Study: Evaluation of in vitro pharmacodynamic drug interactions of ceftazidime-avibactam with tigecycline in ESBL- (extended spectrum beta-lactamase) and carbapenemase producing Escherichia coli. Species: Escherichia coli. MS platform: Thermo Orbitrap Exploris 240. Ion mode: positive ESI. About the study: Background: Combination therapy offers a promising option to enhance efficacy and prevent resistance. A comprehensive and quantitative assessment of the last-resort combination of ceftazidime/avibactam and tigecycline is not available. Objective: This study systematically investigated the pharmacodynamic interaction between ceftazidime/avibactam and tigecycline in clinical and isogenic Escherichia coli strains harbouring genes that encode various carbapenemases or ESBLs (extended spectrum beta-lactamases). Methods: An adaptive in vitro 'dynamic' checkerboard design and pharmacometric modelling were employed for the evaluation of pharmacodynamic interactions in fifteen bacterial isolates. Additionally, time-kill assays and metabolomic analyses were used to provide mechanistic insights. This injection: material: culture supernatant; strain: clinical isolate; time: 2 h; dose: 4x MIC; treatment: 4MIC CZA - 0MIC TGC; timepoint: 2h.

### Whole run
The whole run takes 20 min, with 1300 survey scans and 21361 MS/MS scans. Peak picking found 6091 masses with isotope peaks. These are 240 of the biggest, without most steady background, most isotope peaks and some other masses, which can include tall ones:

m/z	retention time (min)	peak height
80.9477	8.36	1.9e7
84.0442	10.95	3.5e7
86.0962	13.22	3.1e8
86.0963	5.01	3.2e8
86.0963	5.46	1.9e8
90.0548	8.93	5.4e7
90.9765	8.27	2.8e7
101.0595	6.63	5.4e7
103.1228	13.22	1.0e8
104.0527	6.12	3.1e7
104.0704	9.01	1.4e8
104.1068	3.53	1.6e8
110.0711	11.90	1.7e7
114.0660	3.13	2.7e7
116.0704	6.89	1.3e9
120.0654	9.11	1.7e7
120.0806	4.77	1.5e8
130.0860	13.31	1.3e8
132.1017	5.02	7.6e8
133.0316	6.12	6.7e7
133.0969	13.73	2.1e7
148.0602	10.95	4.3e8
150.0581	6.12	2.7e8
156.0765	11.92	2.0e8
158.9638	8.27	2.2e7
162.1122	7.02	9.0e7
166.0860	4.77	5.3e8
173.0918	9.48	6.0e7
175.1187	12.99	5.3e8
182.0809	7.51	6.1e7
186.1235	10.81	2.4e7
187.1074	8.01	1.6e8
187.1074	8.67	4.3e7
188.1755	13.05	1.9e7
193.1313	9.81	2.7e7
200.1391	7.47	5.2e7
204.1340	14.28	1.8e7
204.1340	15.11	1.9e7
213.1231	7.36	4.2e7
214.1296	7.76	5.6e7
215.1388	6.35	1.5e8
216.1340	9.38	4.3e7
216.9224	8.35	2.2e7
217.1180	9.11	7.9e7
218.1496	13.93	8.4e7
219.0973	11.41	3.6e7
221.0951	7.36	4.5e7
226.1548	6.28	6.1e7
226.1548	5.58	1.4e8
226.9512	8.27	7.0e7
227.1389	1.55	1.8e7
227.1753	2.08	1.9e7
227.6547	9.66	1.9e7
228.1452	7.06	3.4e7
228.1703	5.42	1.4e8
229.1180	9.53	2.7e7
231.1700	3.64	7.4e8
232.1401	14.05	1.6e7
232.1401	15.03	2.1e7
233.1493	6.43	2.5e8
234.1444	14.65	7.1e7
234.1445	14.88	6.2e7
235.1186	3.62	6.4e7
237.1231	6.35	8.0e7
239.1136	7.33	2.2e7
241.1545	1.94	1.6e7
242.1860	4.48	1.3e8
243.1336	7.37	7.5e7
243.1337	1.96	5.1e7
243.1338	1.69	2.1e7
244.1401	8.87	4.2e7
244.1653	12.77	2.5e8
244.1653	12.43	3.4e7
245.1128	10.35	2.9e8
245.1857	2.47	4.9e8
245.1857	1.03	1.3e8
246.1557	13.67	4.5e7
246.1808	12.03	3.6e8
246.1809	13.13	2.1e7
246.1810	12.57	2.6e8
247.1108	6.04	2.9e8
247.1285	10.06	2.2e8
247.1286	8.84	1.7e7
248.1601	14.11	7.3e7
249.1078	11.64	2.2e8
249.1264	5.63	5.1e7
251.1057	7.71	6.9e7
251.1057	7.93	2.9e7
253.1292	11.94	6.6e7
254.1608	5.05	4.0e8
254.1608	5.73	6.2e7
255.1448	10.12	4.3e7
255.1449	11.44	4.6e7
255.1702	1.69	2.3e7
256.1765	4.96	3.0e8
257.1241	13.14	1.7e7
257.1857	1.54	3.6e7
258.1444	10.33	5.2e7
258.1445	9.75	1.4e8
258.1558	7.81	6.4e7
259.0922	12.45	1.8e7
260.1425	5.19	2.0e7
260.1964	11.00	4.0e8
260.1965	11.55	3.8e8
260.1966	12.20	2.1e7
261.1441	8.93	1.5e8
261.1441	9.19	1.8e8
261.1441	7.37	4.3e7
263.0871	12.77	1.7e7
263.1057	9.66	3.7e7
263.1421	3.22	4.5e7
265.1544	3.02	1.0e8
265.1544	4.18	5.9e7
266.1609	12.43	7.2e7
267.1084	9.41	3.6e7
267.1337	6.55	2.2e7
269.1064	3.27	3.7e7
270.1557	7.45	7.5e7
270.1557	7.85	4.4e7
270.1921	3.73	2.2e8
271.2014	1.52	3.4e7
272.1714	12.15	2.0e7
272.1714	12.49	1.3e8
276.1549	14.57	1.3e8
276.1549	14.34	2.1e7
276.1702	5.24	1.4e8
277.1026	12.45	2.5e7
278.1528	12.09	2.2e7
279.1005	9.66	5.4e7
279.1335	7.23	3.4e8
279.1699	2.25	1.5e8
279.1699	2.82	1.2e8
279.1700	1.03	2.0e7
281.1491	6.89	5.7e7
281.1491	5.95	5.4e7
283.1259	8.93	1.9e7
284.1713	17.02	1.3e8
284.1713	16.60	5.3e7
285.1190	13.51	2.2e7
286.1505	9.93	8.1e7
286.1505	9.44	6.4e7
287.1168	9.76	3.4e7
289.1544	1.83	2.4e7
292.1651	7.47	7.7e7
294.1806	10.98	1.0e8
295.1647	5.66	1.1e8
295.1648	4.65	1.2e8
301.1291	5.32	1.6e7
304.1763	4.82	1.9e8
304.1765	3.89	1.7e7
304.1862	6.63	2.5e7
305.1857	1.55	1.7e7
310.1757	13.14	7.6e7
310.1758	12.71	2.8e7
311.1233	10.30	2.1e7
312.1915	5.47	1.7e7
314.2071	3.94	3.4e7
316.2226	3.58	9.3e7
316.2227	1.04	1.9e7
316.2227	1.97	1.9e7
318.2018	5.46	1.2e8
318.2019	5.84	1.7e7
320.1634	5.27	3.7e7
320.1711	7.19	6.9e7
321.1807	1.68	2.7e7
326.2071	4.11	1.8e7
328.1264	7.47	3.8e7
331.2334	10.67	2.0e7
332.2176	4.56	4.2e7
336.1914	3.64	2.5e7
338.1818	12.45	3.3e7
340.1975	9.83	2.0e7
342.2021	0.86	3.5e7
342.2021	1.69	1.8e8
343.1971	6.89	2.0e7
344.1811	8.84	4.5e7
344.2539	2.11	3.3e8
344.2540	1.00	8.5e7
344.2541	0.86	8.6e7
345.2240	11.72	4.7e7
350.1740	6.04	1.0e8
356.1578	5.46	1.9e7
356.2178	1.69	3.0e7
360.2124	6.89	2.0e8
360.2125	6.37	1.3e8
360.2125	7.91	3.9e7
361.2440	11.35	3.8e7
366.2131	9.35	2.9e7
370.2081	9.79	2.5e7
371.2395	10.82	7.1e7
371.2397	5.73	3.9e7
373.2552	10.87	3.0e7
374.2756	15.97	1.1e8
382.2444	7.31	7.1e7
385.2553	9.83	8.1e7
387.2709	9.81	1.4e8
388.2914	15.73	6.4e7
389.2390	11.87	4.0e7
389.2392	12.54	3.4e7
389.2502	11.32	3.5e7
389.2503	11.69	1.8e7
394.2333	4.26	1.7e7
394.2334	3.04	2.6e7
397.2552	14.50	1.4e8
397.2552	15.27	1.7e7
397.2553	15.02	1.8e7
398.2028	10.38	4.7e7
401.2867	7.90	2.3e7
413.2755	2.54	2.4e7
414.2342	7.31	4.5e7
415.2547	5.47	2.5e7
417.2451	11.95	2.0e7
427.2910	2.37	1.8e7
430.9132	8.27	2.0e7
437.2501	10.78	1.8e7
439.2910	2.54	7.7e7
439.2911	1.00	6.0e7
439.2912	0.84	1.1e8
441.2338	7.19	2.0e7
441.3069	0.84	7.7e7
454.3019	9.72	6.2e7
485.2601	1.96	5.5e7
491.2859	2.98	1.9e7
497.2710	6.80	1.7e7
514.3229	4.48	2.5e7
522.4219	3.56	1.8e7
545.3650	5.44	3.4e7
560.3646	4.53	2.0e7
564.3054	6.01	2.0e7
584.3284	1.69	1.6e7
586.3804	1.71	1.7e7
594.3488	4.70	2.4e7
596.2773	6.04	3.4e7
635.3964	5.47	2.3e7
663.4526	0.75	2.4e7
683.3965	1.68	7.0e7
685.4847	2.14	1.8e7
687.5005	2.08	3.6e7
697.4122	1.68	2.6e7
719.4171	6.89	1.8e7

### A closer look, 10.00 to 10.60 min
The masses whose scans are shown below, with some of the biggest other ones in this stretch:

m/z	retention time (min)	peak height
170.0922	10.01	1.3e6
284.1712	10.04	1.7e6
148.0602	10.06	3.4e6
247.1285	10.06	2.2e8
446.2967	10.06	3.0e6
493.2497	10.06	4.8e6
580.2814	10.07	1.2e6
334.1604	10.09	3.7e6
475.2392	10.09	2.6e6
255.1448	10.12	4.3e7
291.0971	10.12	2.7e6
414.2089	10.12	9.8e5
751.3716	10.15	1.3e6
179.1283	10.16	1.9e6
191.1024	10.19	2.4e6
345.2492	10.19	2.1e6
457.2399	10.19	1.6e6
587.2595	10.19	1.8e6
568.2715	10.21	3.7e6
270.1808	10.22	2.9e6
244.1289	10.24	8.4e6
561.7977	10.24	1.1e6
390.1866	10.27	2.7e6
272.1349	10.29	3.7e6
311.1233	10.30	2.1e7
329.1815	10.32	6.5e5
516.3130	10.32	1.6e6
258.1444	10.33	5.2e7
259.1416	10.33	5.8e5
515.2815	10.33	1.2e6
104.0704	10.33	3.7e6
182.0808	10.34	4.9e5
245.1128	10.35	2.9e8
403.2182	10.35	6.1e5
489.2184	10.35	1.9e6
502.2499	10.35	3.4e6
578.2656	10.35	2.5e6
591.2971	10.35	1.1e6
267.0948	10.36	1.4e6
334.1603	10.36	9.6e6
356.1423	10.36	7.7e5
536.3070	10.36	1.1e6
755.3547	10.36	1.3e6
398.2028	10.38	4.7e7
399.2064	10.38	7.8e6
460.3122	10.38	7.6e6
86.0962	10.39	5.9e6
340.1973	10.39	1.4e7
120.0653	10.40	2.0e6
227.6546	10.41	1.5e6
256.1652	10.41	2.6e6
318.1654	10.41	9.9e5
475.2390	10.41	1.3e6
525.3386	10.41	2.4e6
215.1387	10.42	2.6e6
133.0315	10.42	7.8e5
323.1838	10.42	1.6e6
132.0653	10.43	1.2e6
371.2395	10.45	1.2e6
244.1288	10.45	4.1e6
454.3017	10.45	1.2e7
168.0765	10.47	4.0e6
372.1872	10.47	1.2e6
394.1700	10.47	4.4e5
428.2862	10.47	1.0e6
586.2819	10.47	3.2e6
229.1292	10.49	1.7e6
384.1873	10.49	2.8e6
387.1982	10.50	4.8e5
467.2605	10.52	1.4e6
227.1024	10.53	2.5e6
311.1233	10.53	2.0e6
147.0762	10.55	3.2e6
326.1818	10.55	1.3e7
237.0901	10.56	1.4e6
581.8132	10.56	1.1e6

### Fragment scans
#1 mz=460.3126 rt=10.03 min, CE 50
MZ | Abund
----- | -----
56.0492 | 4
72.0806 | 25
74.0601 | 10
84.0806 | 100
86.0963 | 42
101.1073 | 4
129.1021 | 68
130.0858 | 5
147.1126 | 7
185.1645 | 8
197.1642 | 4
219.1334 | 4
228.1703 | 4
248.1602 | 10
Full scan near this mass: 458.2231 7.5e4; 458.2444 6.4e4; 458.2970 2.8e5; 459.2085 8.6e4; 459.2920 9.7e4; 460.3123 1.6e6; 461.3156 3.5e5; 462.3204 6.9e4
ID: The ion is C21H42N5O6+.
Fragment ions:
248.1602 C10H22N3O4+
185.1645 C10H21N2O+
147.1126 C6H15N2O2+
130.0858 C6H12NO2+
129.1021 C6H13N2O+
86.0963 C5H12N+
84.0806 C5H10N+
74.0601 C3H8NO+
72.0806 C4H10N+
56.0492 C3H6N+

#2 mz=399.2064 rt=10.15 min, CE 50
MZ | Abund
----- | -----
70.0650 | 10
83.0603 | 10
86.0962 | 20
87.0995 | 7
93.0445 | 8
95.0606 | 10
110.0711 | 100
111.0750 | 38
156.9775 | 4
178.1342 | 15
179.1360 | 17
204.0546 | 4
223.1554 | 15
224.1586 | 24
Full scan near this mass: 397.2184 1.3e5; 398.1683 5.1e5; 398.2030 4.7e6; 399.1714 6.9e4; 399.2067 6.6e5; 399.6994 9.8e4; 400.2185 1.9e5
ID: Likely formula C17H27N5O6 ([M+H]+, ion C17H28N5O6+). What was isolated is the M+1 isotope of that ion.

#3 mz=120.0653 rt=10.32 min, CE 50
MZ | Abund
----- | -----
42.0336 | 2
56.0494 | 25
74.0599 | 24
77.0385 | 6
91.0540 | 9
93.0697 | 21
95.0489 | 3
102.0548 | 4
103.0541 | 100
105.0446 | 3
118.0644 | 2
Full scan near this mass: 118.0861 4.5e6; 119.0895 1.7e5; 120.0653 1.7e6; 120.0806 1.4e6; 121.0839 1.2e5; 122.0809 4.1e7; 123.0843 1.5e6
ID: The ion is C4H10NO3+.

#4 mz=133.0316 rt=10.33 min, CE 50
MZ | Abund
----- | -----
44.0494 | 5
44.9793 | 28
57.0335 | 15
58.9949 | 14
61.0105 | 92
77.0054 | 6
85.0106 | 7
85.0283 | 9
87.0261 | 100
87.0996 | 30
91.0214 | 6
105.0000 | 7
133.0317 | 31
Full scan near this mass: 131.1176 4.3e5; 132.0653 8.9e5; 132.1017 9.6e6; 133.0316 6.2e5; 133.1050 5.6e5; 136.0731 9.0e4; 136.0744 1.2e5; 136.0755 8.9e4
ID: Likely formula C5H8O2S ([M+H]+, ion C5H9O2S+).
Ranked candidates for C5H8O2S [M+H]+:
0.19 3-methylsulfanyloxolan-2-one, CSC1CCOC1=O
0.81 not listed
Fragment ions:
133.0317 C5H9O2S+ (precursor)
105.0000 C3H5O2S+ loss of C2H4
91.0214 C3H7OS+ loss of C2H2O
87.0261 C4H7S+ loss of CH2O2
85.0283 C4H5O2+ loss of CH4S
85.0106 C4H5S+ loss of CH4O2
77.0054 C2H5OS+ loss of C3H4O
61.0105 C2H5S+ loss of C3H4O2
58.9949 C2H3S+ loss of C3H6O2
57.0335 C3H5O+ loss of C2H4OS
44.9793 CHS+ loss of C4H8O2

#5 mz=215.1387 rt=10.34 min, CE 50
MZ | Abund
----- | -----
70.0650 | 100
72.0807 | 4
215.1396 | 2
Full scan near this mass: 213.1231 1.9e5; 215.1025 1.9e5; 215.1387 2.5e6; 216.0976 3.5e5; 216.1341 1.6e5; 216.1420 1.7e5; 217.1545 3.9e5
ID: Likely H-Pro-Val-OH, CC(C)C(NC(=O)C1CCCN1)C(=O)O or a close isomer (C10H18N2O3, [M+H]+). Likely class: Carboxylic acids and derivatives.
Fragment ions:
215.1396 C10H19N2O3+ (precursor)
70.0650 C4H8N+

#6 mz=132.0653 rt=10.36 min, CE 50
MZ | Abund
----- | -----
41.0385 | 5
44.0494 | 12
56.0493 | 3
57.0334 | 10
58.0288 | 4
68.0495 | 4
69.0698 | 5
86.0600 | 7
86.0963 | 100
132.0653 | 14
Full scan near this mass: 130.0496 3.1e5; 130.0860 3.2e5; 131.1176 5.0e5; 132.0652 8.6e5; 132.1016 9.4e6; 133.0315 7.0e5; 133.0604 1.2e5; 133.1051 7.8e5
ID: The ion is C5H10NO3+. Much of the strong signal is not assigned to this ion. The spectrum may be mixed.

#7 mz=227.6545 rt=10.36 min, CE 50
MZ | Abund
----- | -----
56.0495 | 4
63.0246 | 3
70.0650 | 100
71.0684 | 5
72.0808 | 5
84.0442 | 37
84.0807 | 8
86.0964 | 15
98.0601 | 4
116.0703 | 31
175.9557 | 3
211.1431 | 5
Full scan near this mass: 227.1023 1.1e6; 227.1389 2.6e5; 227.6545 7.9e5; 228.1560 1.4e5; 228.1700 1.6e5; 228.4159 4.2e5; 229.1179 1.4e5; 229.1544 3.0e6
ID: Unknown.

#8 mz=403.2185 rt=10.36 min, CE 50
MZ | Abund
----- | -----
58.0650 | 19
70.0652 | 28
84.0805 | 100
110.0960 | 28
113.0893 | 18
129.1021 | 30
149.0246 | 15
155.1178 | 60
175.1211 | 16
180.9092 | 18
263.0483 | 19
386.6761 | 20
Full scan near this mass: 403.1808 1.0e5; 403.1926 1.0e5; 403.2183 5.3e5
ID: Likely formula C17H30N4O7 ([M+H]+, ion C17H31N4O7+). A better scan would help confirm this.
Fragment ions:
155.1178 C8H15N2O+
129.1021 C6H13N2O+
110.0960 C7H12N+
84.0805 C5H10N+
70.0652 C4H8N+
58.0650 C3H8N+

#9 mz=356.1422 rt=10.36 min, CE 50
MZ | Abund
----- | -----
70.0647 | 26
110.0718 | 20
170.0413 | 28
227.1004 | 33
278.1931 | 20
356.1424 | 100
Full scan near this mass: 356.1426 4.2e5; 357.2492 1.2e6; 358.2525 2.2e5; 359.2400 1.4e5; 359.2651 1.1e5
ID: The ion is C13H23N3NaO7+. A better scan would help confirm this.
Ranked candidates for C13H23N3O7 [M+Na]+:
0.14 Ser-Val-Glu, CC(C)C(NC(=O)C(N)CO)C(=O)NC(CCC(=O)O)C(=O)O
0.04 CNCCCCC(NC(=O)NC(CCC(=O)O)C(=O)O)C(=O)O
0.82 not listed
Fragment ions:
356.1424 C13H23N3NaO7+ (precursor)
227.1004 C8H16N2NaO4+
110.0718 C5H8N3+
70.0647 C4H8N+

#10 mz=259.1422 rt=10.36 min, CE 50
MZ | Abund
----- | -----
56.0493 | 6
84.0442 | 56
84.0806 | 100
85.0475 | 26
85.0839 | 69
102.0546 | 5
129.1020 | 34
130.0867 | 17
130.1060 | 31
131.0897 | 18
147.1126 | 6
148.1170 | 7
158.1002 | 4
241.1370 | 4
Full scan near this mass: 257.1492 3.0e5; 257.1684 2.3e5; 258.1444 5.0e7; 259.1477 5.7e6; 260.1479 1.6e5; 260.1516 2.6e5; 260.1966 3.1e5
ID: Low-mass fragments fit 129.1020 C6H13N2O+, 102.0546 C4H8NO2+, 84.0806 C5H10N+, 84.0442 C4H6NO+, 56.0493 C3H6N+. Often a marker: 84.0806 (lysine or pipecolate immonium), 84.0442 (glutamate or glutamine fragment); isomers are possible. The spectrum may be mixed.

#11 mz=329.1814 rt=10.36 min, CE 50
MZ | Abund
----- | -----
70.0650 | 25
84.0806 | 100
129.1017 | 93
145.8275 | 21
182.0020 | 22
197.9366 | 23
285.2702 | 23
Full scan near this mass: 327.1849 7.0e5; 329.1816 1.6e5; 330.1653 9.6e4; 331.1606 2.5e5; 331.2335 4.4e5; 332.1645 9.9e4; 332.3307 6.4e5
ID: Tentative composition C14H25N4O5+.
Fragment ions:
129.1017 C6H13N2O+
84.0806 C5H10N+
70.0650 C4H8N+

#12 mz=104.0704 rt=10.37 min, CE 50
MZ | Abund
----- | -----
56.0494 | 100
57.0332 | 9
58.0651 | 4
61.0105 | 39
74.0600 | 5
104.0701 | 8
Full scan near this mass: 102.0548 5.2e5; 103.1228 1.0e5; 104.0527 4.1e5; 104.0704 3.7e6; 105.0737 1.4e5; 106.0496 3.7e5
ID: Likely formula C4H9NO2 ([M+H]+, ion C4H10NO2+).
Ranked candidates for C4H9NO2 [M+H]+:
0.11 (3-aminooxetan-3-yl)methanol, NC1(CO)COC1
0.89 not listed
Fragment ions:
104.0701 C4H10NO2+ (precursor)
74.0600 C3H8NO+ loss of CH2O
58.0651 C3H8N+ loss of CH2O2
57.0332 C3H5O+ loss of CH5NO
56.0494 C3H6N+ loss of CH4O2

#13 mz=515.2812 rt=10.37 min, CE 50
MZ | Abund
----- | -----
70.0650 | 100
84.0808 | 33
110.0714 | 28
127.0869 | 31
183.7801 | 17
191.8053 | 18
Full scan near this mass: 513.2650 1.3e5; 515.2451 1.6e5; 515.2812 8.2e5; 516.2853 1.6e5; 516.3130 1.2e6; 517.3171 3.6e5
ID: Low-mass fragments fit 127.0869 C6H11N2O+, 110.0714 C5H8N3+, 84.0808 C5H10N+, 70.0650 C4H8N+. Often a marker: 110.0714 (histidine immonium), 84.0808 (lysine or pipecolate immonium), 70.0650 (proline immonium); isomers are possible.

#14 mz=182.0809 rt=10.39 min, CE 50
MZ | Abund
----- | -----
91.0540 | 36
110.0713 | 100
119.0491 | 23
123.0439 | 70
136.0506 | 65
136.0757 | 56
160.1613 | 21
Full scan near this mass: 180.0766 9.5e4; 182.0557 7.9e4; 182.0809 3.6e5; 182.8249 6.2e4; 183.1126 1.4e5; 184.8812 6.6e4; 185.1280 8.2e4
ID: The ion is C9H12NO3+.

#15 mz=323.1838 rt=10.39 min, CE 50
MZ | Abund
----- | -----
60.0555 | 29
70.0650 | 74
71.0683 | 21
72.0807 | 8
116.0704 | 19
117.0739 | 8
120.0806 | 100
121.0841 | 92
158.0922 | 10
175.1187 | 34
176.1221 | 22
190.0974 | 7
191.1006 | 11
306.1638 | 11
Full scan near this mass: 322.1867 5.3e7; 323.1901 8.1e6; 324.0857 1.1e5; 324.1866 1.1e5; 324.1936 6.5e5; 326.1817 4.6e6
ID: Low-mass fragments fit 158.0922 C6H12N3O2+, 120.0806 C8H10N+, 116.0704 C5H10NO2+, 72.0807 C4H10N+, 70.0650 C4H8N+. Often a marker: 120.0806 (phenylalanine immonium), 70.0650 (proline immonium); isomers are possible. The spectrum may be mixed.

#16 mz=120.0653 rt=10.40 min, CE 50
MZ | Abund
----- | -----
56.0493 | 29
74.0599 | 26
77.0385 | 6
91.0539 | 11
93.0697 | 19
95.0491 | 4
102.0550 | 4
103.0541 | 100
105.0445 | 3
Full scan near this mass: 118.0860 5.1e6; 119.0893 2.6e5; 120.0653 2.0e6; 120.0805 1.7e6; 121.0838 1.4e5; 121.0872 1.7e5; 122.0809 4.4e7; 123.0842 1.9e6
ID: The ion is C4H10NO3+.

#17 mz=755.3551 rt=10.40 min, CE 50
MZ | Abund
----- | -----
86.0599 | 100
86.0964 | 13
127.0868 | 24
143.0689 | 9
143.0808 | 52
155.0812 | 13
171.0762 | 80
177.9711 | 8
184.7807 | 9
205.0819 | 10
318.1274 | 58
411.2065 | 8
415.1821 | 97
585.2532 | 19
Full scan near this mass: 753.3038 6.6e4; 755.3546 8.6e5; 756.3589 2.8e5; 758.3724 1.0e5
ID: Formula candidates: C31H55N4O17+ 0.26. Low-mass fragments fit 171.0762 C7H11N2O3+, 155.0812 C7H11N2O2+, 127.0868 C6H11N2O+, 86.0964 C5H12N+, 86.0599 C4H8NO+.

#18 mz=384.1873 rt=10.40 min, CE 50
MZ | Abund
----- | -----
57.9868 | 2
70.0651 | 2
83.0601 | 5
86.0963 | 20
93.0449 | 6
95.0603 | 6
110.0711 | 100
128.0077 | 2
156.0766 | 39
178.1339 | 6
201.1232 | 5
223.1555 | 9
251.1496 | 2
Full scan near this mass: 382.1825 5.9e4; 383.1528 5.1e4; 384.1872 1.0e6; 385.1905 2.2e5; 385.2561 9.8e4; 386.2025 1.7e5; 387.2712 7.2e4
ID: Tentatively CC(C)CC(NC(=O)C(N)Cc1cnc[nH]1)C(=O)NC(CC(=O)O)C(=O)O or a related isomer (C16H25N5O6, [M+H]+). Likely class: Polypeptides.
Ranked candidates for C16H25N5O6 [M+H]+:
0.11 CC(C)CC(NC(=O)C(N)Cc1cnc[nH]1)C(=O)NC(CC(=O)O)C(=O)O
0.06 CCC(C)C(NC(=O)C(N)Cc1cnc[nH]1)C(=O)NC(CC(=O)O)C(=O)O
0.83 not listed
Fragment ions:
223.1555 C11H19N4O+
201.1232 C9H17N2O3+
178.1339 C10H16N3+
156.0766 C6H10N3O2+
110.0711 C5H8N3+
95.0603 C5H7N2+
93.0449 C5H5N2+
86.0963 C5H12N+
83.0601 C4H7N2+

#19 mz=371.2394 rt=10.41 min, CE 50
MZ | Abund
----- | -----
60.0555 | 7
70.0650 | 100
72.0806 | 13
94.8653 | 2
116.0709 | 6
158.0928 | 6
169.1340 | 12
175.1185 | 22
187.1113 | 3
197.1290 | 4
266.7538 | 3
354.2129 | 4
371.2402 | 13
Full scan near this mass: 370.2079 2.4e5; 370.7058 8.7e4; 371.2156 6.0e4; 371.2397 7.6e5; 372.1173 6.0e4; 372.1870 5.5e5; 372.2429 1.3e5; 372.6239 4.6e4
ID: Tentatively prolylvalylarginine, CC(C)C(NC(=O)C1CCCN1)C(=O)NC(CCCN=C(N)N)C(=O)O or a related isomer (C16H30N6O4, [M+H]+). Likely class: Polypeptides.
Fragment ions:
371.2402 C16H31N6O4+ (precursor)
175.1185 C6H15N4O2+
169.1340 C9H17N2O+
158.0928 C6H12N3O2+
116.0709 C5H10NO2+
72.0806 C4H10N+
70.0650 C4H8N+

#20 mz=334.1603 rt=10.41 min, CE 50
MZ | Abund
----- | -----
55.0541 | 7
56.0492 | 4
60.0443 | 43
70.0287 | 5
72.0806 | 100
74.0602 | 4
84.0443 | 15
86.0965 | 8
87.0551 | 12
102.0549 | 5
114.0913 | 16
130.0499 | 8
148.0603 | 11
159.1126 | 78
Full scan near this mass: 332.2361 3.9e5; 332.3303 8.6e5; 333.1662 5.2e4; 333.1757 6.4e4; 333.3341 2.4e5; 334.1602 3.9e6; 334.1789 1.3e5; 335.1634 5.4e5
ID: Tentatively Ser-Val-Glu, CC(C)C(NC(=O)C(N)CO)C(=O)NC(CCC(=O)O)C(=O)O or a related isomer (C13H23N3O7, [M+H]+).
Fragment ions:
159.1126 C7H15N2O2+
148.0603 C5H10NO4+
130.0499 C5H8NO3+
114.0913 C6H12NO+
102.0549 C4H8NO2+
87.0551 C3H7N2O+
86.0965 C5H12N+
84.0443 C4H6NO+
72.0806 C4H10N+
70.0287 C3H4NO+
60.0443 C2H6NO+
55.0541 C4H7+

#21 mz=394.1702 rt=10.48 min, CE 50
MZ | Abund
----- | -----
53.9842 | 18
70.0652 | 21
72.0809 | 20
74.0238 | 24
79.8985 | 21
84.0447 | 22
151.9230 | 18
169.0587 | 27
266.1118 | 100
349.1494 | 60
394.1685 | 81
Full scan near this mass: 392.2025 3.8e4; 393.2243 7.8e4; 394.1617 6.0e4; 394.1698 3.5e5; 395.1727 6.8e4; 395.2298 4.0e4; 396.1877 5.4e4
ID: Mass differences fit CH3NO to 349.1494, C12H20O10 to 70.0652. Low-mass fragments fit 84.0447 C4H6NO+, 74.0238 C2H4NO2+, 72.0809 C4H10N+, 70.0652 C4H8N+. Often a marker: 84.0447 (glutamate or glutamine fragment), 70.0652 (proline immonium); isomers are possible.

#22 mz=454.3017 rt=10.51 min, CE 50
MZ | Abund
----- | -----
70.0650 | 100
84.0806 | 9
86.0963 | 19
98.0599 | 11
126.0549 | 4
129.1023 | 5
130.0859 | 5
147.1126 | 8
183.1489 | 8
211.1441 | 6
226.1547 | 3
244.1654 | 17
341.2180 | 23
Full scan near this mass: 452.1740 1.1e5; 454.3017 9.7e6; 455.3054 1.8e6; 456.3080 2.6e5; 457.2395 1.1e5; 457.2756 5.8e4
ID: Likely formula C22H39N5O5 ([M+H]+, ion C22H40N5O5+). Likely class: Polypeptides.
Ranked candidates for C22H39N5O5 [M+H]+:
0.20 CCC(C)C(N)C(=O)N1CCCC1C(=O)N1CCCC1C(=O)NC(CCCCN)C(=O)O (in silico)
0.80 not listed
Fragment ions:
341.2180 C16H29N4O4+
244.1654 C11H22N3O3+
211.1441 C11H19N2O2+
183.1489 C10H19N2O+
147.1126 C6H15N2O2+
130.0859 C6H12NO2+
129.1023 C6H13N2O+
126.0549 C6H8NO2+
98.0599 C5H8NO+
86.0963 C5H12N+
84.0806 C5H10N+
70.0650 C4H8N+

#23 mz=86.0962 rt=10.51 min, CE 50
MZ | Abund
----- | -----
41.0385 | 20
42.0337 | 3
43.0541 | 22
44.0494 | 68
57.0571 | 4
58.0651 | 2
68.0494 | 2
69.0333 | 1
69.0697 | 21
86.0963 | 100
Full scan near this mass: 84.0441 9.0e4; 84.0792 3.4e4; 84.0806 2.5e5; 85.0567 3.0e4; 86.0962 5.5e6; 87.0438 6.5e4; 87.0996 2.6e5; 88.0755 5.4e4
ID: The ion is C5H12N+.
Fragment ions:
86.0963 C5H12N+ (precursor)
69.0697 C5H9+ loss of NH3
44.0494 C2H6N+ loss of C3H6
43.0541 C3H7+ loss of C2H5N
41.0385 C3H5+ loss of C2H7N

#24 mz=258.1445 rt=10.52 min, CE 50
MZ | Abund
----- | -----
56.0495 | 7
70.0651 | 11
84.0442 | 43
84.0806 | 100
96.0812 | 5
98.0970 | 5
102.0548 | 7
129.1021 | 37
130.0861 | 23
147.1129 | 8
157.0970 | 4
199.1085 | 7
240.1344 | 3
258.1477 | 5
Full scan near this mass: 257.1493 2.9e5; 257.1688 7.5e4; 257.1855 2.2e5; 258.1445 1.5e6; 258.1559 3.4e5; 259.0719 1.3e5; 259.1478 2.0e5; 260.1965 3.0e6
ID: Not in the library, but it fragments like a known compound (NC(CCCCNC(=O)CCC(N)C(=O)O)C(=O)O) offset by -18.0106 = -H2O. That gives C11H20N3O4+. The link is tentative.
Fragment ions:
240.1344 C11H18N3O3+ loss of H2O
147.1129 C6H15N2O2+
130.0861 C6H12NO2+
129.1021 C6H13N2O+
102.0548 C4H8NO2+
84.0806 C5H10N+
84.0442 C4H6NO+
70.0651 C4H8N+
56.0495 C3H6N+

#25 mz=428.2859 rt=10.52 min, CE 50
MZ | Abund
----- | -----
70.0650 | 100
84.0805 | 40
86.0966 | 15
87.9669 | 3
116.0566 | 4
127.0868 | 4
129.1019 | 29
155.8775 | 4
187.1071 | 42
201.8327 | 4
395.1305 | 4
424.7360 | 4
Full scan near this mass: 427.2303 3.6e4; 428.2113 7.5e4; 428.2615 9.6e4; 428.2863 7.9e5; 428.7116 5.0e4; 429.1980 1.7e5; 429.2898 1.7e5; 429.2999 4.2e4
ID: Likely formula C20H37N5O5 ([M+H]+, ion C20H38N5O5+). Likely class: Polypeptides.
Fragment ions:
187.1071 C8H15N2O3+
129.1019 C6H13N2O+
86.0966 C5H12N+
84.0805 C5H10N+
70.0650 C4H8N+

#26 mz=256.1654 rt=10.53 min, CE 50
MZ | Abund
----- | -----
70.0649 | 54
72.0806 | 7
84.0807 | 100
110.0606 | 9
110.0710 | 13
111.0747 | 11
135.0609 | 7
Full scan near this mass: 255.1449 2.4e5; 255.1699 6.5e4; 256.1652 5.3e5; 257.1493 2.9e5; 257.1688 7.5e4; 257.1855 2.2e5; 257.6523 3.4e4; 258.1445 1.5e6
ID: The ion is C12H22N3O3+. This ion alone may not settle the call.
Fragment ions:
110.0710 C5H8N3+
110.0606 C6H8NO+
84.0807 C5H10N+
72.0806 C4H10N+
70.0649 C4H8N+

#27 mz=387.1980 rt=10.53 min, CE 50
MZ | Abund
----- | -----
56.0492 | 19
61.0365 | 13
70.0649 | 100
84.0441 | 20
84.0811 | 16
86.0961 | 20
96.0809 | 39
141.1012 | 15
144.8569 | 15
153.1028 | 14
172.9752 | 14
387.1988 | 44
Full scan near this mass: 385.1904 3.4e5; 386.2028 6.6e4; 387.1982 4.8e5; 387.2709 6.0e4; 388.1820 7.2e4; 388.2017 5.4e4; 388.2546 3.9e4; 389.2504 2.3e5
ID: Low-mass fragments fit 96.0809 C6H10N+, 86.0961 C5H12N+, 84.0811 C5H10N+, 84.0441 C4H6NO+, 70.0649 C4H8N+, 56.0492 C3H6N+. Often a marker: 86.0961 (leucine or isoleucine immonium), 84.0811 (lysine or pipecolate immonium), 84.0441 (glutamate or glutamine fragment); isomers are possible.

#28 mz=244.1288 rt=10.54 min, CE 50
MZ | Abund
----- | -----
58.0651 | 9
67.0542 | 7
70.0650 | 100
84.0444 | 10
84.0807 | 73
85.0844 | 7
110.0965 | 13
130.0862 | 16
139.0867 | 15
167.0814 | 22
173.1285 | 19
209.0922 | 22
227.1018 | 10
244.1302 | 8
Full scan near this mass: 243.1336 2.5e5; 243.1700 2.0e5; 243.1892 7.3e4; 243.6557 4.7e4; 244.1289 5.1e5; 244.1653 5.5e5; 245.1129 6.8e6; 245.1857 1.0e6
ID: The ion is C10H18N3O4+.
Ranked candidates for C10H17N3O4 [M+H]+:
0.09 Pro-Gln, NC(=O)CCC(NC(=O)C1CCCN1)C(=O)O
0.03 NC(=O)C(CCC(=O)O)NC(=O)C1CCCN1
0.88 not listed
Fragment ions:
244.1302 C10H18N3O4+ (precursor)
227.1018 C10H15N2O4+ loss of NH3
209.0922 C10H13N2O3+ loss of H2O + NH3
173.1285 C8H17N2O2+ loss of C2HNO2
167.0814 C8H11N2O2+ loss of C2H7NO2
139.0867 C7H11N2O+
130.0862 C6H12NO2+
110.0965 C7H12N+
84.0807 C5H10N+
84.0444 C4H6NO+
70.0650 C4H8N+
67.0542 C5H7+
58.0651 C3H8N+

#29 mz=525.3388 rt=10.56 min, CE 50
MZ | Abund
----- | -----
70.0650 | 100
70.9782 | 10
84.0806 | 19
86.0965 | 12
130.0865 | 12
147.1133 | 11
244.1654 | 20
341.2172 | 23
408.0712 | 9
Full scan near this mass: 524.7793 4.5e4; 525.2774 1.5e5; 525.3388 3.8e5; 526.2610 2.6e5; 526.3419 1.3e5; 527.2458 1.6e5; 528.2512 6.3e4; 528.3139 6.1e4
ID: Likely formula C25H44N6O6 ([M+H]+, ion C25H45N6O6+). Likely class: Polypeptides.
Ranked candidates for C25H44N6O6 [M+H]+:
0.15 CCC(C)C(NC(=O)C(C)N)C(=O)N1CCCC1C(=O)N1CCCC1C(=O)NC(CCCCN)C(=O)O (in silico)
0.09 CC(C)CC(NC(=O)C(C)N)C(=O)N1CCCC1C(=O)N1CCCC1C(=O)NC(CCCCN)C(=O)O (in silico)
0.76 not listed
Fragment ions:
341.2172 C16H29N4O4+
244.1654 C11H22N3O3+
147.1133 C6H15N2O2+
130.0865 C6H12NO2+
86.0965 C5H12N+
84.0806 C5H10N+
70.0650 C4H8N+

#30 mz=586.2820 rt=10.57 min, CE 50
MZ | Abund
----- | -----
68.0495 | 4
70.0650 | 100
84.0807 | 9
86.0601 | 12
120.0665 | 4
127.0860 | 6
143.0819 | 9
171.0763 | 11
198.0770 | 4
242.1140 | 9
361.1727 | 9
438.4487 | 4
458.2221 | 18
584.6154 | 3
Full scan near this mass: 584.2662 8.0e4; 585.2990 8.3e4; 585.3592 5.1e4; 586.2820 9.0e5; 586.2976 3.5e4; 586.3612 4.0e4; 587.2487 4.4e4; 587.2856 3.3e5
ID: Likely formula C24H39N7O10 ([M+H]+, ion C24H40N7O10+). Likely class: Polypeptides.
Fragment ions:
171.0763 C7H11N2O3+
143.0819 C6H11N2O2+
127.0860 C6H11N2O+
86.0601 C4H8NO+
84.0807 C5H10N+
70.0650 C4H8N+
68.0495 C4H6N+

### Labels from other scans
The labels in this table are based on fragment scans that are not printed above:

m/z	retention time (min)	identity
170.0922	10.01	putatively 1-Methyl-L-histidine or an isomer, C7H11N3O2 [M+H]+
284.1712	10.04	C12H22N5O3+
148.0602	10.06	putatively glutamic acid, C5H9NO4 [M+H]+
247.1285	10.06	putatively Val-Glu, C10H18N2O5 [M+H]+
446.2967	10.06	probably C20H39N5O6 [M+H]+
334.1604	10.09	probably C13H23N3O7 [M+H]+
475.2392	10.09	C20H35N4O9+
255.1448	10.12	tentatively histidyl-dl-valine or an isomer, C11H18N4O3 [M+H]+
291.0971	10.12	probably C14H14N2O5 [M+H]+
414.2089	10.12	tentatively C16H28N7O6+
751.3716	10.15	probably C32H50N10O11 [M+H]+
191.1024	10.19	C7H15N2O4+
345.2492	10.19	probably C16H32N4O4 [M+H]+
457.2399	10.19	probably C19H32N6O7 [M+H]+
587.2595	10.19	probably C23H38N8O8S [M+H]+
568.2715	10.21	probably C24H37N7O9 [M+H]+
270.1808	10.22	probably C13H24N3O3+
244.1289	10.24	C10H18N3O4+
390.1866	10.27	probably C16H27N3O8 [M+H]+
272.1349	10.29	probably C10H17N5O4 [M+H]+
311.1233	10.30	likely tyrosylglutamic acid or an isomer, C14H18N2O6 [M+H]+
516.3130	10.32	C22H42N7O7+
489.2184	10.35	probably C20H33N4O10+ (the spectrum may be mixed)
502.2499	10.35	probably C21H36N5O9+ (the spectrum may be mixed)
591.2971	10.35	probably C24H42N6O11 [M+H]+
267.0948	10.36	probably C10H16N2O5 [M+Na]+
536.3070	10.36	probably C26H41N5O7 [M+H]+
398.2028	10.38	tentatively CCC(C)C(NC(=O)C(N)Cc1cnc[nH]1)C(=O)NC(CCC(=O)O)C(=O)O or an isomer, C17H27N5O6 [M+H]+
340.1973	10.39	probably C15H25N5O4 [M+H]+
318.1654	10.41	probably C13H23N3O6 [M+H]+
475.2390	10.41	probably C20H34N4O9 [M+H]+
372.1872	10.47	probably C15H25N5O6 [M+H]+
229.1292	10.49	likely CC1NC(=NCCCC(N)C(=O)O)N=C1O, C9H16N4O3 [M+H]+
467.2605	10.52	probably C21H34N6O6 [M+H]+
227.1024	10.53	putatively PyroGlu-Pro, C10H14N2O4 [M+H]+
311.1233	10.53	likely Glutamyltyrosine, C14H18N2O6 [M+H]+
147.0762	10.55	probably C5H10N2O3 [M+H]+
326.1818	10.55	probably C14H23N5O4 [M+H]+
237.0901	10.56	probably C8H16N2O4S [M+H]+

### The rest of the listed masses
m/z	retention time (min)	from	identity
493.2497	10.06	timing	probably [2M+H]+ of the molecule that gives 247.1285 (putatively Val-Glu)
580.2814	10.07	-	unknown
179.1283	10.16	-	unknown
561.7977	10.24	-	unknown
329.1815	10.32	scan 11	tentatively C14H25N4O5+
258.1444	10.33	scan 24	C11H20N3O4+
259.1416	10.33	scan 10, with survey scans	probably an isotope peak of 258.1444
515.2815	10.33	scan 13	unknown
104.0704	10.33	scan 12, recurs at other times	probably C4H9NO2 [M+H]+ (perhaps background, or a peak's tail)
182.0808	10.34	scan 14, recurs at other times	probably C9H12NO3+ (perhaps background, or a peak's tail)
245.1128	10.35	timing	probably [M+H]+ of the molecule that gives 267.0948 (C10H16N2O5)
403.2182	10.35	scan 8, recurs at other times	probably C17H30N4O7 [M+H]+ (perhaps background, or a peak's tail)
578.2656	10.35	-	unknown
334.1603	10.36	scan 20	tentatively Ser-Val-Glu or an isomer, C13H23N3O7 [M+H]+
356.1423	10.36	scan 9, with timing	probably [M+Na]+ of the molecule that gives 334.1603 (tentatively Ser-Val-Glu or an isomer)
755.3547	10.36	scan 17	unknown
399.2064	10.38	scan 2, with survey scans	probably an isotope peak of 398.2028
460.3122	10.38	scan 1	C21H42N5O6+
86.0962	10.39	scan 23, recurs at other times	C5H12N+ (perhaps background, or a peak's tail)
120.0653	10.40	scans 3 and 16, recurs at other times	probably C4H10NO3+ (perhaps background, or a peak's tail)
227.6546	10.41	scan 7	unknown
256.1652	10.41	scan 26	probably C12H22N3O3+
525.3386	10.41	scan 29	probably C25H44N6O6 [M+H]+
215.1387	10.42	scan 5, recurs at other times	likely H-Pro-Val-OH or an isomer, C10H18N2O3 [M+H]+ (perhaps background, or a peak's tail)
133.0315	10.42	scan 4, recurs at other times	probably C5H8O2S [M+H]+ (perhaps background, or a peak's tail)
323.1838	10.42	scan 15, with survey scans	probably an isotope peak of 322.1867
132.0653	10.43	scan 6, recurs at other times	probably C5H10NO3+ (the spectrum may be mixed) (perhaps background, or a peak's tail)
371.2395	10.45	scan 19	tentatively prolylvalylarginine or an isomer, C16H30N6O4 [M+H]+
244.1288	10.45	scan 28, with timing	probably [M+NH4]+ of the molecule that gives 227.1024 (putatively PyroGlu-Pro)
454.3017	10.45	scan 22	probably C22H39N5O5 [M+H]+
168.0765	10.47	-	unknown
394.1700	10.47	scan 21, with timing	probably [M+Na]+ of the molecule that gives 372.1872 (C15H25N5O6)
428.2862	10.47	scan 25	probably C20H37N5O5 [M+H]+
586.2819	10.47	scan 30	probably C24H39N7O10 [M+H]+
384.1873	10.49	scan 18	tentatively CC(C)CC(NC(=O)C(N)Cc1cnc[nH]1)C(=O)NC(CC(=O)O)C(=O)O or an isomer, C16H25N5O6 [M+H]+
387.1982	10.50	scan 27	unknown
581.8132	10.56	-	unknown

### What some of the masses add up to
- At 10.06 min, 2 masses probably come from one molecule, putatively Val-Glu (C10H18N2O5): 247.1285 [M+H]+ and 493.2497 [2M+H]+.
- At 10.36 min, 2 masses probably come from one molecule, tentatively Ser-Val-Glu or an isomer (C13H23N3O7): 334.1603 [M+H]+ and 356.1423 [M+Na]+.
- At 10.36 min, 2 masses probably come from one molecule, C10H16N2O5: 267.0948 [M+Na]+ and 245.1128 [M+H]+.
- At 10.47 min, 2 masses probably come from one molecule, C15H25N5O6: 372.1872 [M+H]+ and 394.1700 [M+Na]+.
- At 10.53 min, 2 masses probably come from one molecule, putatively PyroGlu-Pro (C10H14N2O4): 227.1024 [M+H]+ and 244.1288 [M+NH4]+.